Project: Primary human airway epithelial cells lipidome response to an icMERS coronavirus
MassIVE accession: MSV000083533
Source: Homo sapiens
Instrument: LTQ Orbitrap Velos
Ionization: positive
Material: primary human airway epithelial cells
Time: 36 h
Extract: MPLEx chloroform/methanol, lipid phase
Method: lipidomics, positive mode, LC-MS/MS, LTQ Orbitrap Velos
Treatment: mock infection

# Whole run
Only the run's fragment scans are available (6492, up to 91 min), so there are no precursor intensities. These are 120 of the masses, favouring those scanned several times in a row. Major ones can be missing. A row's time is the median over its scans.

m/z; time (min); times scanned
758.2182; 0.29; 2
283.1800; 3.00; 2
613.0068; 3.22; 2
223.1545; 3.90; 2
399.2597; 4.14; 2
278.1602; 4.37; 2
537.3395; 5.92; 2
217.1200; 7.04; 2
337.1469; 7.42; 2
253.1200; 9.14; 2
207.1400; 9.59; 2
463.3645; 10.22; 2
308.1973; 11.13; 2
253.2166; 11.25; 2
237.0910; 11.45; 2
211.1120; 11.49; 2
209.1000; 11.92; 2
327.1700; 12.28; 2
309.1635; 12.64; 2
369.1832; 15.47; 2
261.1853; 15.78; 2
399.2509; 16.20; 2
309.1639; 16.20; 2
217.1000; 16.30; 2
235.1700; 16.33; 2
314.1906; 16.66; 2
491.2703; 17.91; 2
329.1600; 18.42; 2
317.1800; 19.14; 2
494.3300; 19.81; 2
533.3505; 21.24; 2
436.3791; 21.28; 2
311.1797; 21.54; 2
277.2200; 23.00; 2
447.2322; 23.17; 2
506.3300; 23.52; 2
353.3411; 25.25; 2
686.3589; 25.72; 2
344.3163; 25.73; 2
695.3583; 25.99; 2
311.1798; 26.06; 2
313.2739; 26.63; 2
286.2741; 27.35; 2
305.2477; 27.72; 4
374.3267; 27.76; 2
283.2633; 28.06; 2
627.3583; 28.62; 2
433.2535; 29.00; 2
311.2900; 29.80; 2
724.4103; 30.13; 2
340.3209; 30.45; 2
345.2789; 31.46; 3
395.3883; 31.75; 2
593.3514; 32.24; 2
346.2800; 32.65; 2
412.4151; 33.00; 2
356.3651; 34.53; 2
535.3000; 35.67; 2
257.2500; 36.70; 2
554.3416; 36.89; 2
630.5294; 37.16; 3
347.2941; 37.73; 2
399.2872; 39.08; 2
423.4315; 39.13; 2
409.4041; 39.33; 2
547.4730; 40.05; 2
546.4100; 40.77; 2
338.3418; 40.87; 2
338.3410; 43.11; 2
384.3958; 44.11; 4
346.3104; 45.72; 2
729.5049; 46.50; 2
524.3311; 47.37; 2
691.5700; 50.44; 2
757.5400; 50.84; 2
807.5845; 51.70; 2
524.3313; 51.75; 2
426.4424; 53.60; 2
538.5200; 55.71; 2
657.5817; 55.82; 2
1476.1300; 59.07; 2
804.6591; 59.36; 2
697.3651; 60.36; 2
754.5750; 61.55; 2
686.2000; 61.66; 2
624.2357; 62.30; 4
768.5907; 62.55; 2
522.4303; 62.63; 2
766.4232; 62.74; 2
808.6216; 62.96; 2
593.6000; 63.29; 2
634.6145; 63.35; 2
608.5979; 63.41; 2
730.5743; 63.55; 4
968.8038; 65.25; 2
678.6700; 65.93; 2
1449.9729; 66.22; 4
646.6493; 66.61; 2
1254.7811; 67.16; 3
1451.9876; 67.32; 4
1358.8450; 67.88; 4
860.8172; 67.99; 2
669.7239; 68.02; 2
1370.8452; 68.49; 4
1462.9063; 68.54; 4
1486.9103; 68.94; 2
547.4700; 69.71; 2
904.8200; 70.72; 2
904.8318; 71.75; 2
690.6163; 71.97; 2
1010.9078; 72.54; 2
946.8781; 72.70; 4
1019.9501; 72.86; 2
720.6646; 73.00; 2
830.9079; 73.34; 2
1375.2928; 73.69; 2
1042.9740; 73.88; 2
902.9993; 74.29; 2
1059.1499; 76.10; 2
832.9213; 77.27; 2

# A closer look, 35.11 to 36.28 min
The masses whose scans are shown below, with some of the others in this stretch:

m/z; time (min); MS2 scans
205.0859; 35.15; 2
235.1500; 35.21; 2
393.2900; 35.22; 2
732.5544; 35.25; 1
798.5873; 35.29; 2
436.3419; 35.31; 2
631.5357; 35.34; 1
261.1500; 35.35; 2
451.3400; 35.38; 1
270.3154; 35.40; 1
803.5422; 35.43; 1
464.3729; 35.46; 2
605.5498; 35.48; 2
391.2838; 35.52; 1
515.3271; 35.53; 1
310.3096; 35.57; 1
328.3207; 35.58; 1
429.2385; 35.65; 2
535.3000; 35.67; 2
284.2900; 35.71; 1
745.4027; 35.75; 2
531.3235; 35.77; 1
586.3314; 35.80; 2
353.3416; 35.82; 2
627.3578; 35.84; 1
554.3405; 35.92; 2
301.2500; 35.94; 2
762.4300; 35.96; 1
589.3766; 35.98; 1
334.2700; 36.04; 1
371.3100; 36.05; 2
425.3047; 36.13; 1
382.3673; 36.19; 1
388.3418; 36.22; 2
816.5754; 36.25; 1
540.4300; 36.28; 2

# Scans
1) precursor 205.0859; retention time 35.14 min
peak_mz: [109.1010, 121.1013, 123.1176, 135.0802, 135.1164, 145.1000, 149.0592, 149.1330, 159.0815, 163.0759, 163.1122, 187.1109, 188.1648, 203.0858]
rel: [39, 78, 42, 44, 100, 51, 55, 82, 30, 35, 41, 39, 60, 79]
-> Tentative composition C12H13O3+. This spectrum alone may not be enough to confirm it.

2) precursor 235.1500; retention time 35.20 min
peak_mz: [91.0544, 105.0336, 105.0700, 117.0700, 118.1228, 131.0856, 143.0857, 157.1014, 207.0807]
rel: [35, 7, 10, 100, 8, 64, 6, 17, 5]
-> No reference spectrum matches. Formula: undetermined. Low-mass fragments fit 157.1014 C12H13+, 143.0857 C11H11+, 131.0856 C10H11+, 117.0700 C9H9+, 105.0700 C8H9+, 91.0544 C7H7+. Commonly read as 91.0544 (benzyl or tropylium), though other structures fit.

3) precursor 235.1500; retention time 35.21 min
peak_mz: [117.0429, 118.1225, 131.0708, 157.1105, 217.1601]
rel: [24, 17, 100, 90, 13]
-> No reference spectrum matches. Formula: undetermined.

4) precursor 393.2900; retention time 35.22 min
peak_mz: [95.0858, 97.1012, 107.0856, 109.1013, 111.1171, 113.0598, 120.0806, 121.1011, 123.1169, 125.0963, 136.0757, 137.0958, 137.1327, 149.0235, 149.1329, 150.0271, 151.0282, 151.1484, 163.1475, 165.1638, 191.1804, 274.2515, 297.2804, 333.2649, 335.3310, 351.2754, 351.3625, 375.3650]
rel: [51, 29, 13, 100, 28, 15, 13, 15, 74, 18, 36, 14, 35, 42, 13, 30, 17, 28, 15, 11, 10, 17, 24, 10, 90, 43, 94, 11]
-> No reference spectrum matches. Formula: undetermined. Low-mass fragments fit 165.1638 C12H21+, 151.1484 C11H19+, 149.1329 C11H17+, 137.1327 C10H17+, 125.0963 C8H13O+, 123.1169 C9H15+, 121.1011 C9H13+, 120.0806 C8H10N+, 113.0598 C6H9O2+, 111.1171 C8H15+, 109.1013 C8H13+, 107.0856 C8H11+, 97.1012 C7H13+, 95.0858 C7H11+.

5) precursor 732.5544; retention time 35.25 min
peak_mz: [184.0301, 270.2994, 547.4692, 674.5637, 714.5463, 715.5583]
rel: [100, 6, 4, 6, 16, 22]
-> Tentative composition C40H79NO8P+.

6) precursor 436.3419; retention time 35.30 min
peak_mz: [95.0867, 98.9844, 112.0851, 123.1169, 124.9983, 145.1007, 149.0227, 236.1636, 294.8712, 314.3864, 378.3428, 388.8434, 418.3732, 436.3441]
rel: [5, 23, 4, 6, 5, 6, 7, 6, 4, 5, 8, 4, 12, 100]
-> Tentative composition C26H46NO4+.

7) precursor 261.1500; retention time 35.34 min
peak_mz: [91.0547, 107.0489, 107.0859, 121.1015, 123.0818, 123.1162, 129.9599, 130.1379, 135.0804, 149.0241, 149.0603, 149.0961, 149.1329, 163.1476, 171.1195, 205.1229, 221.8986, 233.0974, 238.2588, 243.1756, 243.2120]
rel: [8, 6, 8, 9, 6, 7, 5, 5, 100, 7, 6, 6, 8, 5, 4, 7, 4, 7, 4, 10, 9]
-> Ion formula C16H21O3+; adduct and structure open. (p = 0.99).
Assigned peaks:
  m/z 205.1229 C13H17O2+ loss of C3H4O
  m/z 163.1476 C12H19+ loss of C4H2O3
  m/z 149.1329 C11H17+
  m/z 149.0961 C10H13O+
  m/z 149.0603 C9H9O2+
  m/z 149.0241 C8H5O3+
  m/z 135.0804 C9H11O+
  m/z 123.1162 C9H15+
  m/z 121.1015 C9H13+
  m/z 107.0859 C8H11+
  m/z 107.0489 C7H7O+
  m/z 91.0547 C7H7+

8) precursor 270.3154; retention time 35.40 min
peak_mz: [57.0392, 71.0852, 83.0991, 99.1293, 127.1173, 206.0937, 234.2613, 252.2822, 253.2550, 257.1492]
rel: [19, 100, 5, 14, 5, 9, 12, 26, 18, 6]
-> Ion formula C18H40N+; adduct and structure open. (p = 0.98). Class: Organonitrogen compounds.
Assigned peaks:
  m/z 71.0852 C5H11+

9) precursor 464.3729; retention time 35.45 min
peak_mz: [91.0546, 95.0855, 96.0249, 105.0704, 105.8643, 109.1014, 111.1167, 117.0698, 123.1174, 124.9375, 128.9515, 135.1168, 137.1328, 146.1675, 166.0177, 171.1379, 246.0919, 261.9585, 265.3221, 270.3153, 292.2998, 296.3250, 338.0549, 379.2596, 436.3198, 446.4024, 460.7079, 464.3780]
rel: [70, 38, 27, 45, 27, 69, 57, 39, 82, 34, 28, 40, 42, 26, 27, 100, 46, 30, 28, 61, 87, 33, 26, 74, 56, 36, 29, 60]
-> Ion formula C28H50NO4+; adduct and structure open. (p = 0.91).
Assigned peaks:
  m/z 464.3780 precursor
  m/z 292.2998 C20H38N+
  m/z 270.3153 C18H40N+
  m/z 171.1379 C10H19O2+
  m/z 137.1328 C10H17+
  m/z 135.1168 C10H15+
  m/z 123.1174 C9H15+
  m/z 117.0698 C9H9+
  m/z 111.1167 C8H15+
  m/z 109.1014 C8H13+
  m/z 105.0704 C8H9+
  m/z 95.0855 C7H11+
  m/z 91.0546 C7H7+

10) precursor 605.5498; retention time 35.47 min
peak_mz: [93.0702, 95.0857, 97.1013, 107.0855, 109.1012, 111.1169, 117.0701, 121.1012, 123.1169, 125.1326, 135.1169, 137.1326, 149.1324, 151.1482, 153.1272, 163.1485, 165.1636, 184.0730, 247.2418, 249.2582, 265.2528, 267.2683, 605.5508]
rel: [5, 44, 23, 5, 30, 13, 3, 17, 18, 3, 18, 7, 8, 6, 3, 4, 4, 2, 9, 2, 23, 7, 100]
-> Ion C39H73O4+, likely [M+H-H2O]+ of C39H74O5; structure open. (p = 0.95). Class: Glycerolipids.
Assigned peaks:
  m/z 605.5508 precursor
  m/z 267.2683 C18H35O+
  m/z 265.2528 C18H33O+
  m/z 249.2582 C18H33+
  m/z 247.2418 C18H31+
  m/z 165.1636 C12H21+
  m/z 163.1485 C12H19+
  m/z 153.1272 C10H17O+
  m/z 151.1482 C11H19+
  m/z 149.1324 C11H17+
  m/z 137.1326 C10H17+
  m/z 135.1169 C10H15+
  m/z 125.1326 C9H17+
  m/z 123.1169 C9H15+
  m/z 121.1012 C9H13+
  m/z 117.0701 C9H9+
  m/z 111.1169 C8H15+
  m/z 109.1012 C8H13+
  m/z 107.0855 C8H11+
  m/z 97.1013 C7H13+
  m/z 95.0857 C7H11+
  m/z 93.0702 C7H9+

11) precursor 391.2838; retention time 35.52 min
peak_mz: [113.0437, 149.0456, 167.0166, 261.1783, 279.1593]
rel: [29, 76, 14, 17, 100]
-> Ion C24H39O4+, likely [M+H]+ of C24H38O4; structure open. Much of the strong signal is not assigned to this ion.

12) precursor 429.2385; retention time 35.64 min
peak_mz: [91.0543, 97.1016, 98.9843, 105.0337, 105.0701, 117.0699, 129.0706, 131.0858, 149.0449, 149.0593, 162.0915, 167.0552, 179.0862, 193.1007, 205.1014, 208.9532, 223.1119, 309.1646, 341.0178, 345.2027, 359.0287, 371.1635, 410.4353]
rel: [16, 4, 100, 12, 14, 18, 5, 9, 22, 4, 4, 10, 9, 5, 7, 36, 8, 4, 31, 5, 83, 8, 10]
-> Reads as siloxane background ion. (p = 0.95)

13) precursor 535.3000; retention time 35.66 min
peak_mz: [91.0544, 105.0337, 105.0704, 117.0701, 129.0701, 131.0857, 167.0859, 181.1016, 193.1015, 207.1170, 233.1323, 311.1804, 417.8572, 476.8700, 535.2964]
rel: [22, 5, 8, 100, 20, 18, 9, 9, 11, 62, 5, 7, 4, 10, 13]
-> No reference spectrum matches. Tentative formulas, best first: C40H39O+ 0.21; C28H43N2O8+ 0.13. Low-mass fragments fit 131.0857 C10H11+, 129.0701 C10H9+, 117.0701 C9H9+, 105.0704 C8H9+, 91.0544 C7H7+. Commonly read as 91.0544 (benzyl or tropylium), though other structures fit.

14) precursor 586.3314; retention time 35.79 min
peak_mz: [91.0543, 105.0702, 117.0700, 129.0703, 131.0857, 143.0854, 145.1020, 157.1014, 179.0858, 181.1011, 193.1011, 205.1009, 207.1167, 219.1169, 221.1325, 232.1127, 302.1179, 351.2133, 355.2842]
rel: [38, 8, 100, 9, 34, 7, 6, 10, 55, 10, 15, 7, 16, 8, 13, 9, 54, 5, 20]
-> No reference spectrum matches. Tentative formulas, best first: C32H48N3O5S+ 0.10. Low-mass fragments fit 157.1014 C12H13+, 145.1020 C11H13+, 143.0854 C11H11+, 131.0857 C10H11+, 129.0703 C10H9+, 117.0700 C9H9+, 105.0702 C8H9+, 91.0543 C7H7+. Commonly read as 91.0543 (benzyl or tropylium), though other structures fit.

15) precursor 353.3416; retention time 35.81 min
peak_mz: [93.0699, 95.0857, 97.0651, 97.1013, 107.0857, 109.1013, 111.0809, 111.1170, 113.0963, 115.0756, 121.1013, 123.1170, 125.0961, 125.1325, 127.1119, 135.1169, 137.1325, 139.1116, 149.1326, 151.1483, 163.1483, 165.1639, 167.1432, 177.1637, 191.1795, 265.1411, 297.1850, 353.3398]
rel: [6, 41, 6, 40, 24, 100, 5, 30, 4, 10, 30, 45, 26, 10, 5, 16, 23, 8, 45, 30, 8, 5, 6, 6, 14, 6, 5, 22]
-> Ion C23H45O2+, likely [M+H]+ of C23H44O2; structure open. (p = 0.90).
Assigned peaks:
  m/z 353.3398 precursor
  m/z 191.1795 C14H23+
  m/z 177.1637 C13H21+
  m/z 167.1432 C11H19O+
  m/z 165.1639 C12H21+
  m/z 163.1483 C12H19+
  m/z 151.1483 C11H19+
  m/z 149.1326 C11H17+
  m/z 139.1116 C9H15O+
  m/z 137.1325 C10H17+
  m/z 135.1169 C10H15+
  m/z 127.1119 C8H15O+
  m/z 125.1325 C9H17+
  m/z 125.0961 C8H13O+
  m/z 123.1170 C9H15+
  m/z 121.1013 C9H13+
  m/z 115.0756 C6H11O2+
  m/z 113.0963 C7H13O+
  m/z 111.1170 C8H15+
  m/z 111.0809 C7H11O+
  m/z 109.1013 C8H13+
  m/z 107.0857 C8H11+
  m/z 97.1013 C7H13+
  m/z 97.0651 C6H9O+
  m/z 95.0857 C7H11+
  m/z 93.0699 C7H9+

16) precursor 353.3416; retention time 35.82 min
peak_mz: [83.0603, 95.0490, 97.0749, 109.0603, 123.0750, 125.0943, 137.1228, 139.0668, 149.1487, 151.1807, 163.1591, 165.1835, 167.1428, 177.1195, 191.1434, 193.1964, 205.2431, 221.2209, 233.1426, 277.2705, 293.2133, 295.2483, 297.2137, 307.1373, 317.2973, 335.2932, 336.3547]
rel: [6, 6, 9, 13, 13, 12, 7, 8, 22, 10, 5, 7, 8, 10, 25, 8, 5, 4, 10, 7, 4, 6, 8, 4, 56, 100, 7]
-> Ion formula C23H45O2+; adduct and structure open. This scan alone may not settle the call. Much of the strong signal is not assigned to this ion.

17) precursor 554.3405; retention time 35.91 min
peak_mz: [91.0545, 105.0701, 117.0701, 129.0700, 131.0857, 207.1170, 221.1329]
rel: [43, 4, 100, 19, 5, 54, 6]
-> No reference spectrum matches. Formula: undetermined. Low-mass fragments fit 129.0700 C10H9+, 117.0701 C9H9+, 91.0545 C7H7+. Commonly read as 91.0545 (benzyl or tropylium), though other structures fit.

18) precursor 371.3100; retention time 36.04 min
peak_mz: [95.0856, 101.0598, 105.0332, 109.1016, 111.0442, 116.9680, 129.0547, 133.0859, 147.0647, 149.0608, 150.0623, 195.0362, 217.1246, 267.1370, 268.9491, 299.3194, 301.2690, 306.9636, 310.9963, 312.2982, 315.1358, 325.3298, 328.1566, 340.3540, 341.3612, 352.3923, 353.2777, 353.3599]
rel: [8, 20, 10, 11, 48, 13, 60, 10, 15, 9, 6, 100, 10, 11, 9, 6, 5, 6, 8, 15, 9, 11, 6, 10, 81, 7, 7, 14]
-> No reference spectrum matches. Formula: undetermined. Low-mass fragments fit 129.0547 C6H9O3+, 111.0442 C6H7O2+, 109.1016 C8H13+, 101.0598 C5H9O2+, 95.0856 C7H11+.

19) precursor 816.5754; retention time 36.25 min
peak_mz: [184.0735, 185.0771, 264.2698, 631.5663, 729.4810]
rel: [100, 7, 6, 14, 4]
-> [M+H]+ of PS 38:2, C44H82NO10P. (p = 0.93).
Assigned peaks:
  m/z 631.5663 C41H75O4+
  m/z 264.2698 C18H34N+
  m/z 184.0735 C5H15NO4P+

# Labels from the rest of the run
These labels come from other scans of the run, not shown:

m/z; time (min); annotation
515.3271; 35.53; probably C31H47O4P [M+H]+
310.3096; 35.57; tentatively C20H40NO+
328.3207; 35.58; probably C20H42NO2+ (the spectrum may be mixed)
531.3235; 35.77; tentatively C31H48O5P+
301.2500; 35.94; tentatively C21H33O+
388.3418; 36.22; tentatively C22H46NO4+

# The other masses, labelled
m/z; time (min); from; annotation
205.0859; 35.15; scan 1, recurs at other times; tentatively C12H13O3+ (perhaps background, or a peak's tail)
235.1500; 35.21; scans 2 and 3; not assigned
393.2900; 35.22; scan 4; not assigned
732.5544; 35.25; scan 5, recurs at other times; tentatively C40H79NO8P+ (perhaps background, or a peak's tail)
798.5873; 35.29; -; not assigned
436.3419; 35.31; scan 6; tentatively C26H46NO4+
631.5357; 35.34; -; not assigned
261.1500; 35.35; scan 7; C16H21O3+
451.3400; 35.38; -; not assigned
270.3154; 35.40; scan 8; C18H40N+
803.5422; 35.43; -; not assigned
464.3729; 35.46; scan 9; C28H50NO4+
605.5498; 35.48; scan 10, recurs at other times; probably C39H74O5 [M+H-H2O]+ (perhaps background, or a peak's tail)
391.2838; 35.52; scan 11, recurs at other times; probably C24H38O4 [M+H]+ (the spectrum may be mixed) (perhaps background, or a peak's tail)
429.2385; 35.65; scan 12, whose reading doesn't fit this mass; not assigned
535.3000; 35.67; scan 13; not assigned
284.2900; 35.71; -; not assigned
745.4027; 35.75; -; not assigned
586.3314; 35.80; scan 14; not assigned
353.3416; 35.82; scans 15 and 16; probably C23H44O2 [M+H]+
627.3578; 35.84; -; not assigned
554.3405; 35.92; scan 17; not assigned
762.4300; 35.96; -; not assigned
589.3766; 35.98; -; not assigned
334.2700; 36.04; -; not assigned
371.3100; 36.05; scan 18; not assigned
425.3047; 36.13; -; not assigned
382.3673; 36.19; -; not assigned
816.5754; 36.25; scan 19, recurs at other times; PS 38:2, C44H82NO10P [M+H]+ (perhaps background, or a peak's tail)
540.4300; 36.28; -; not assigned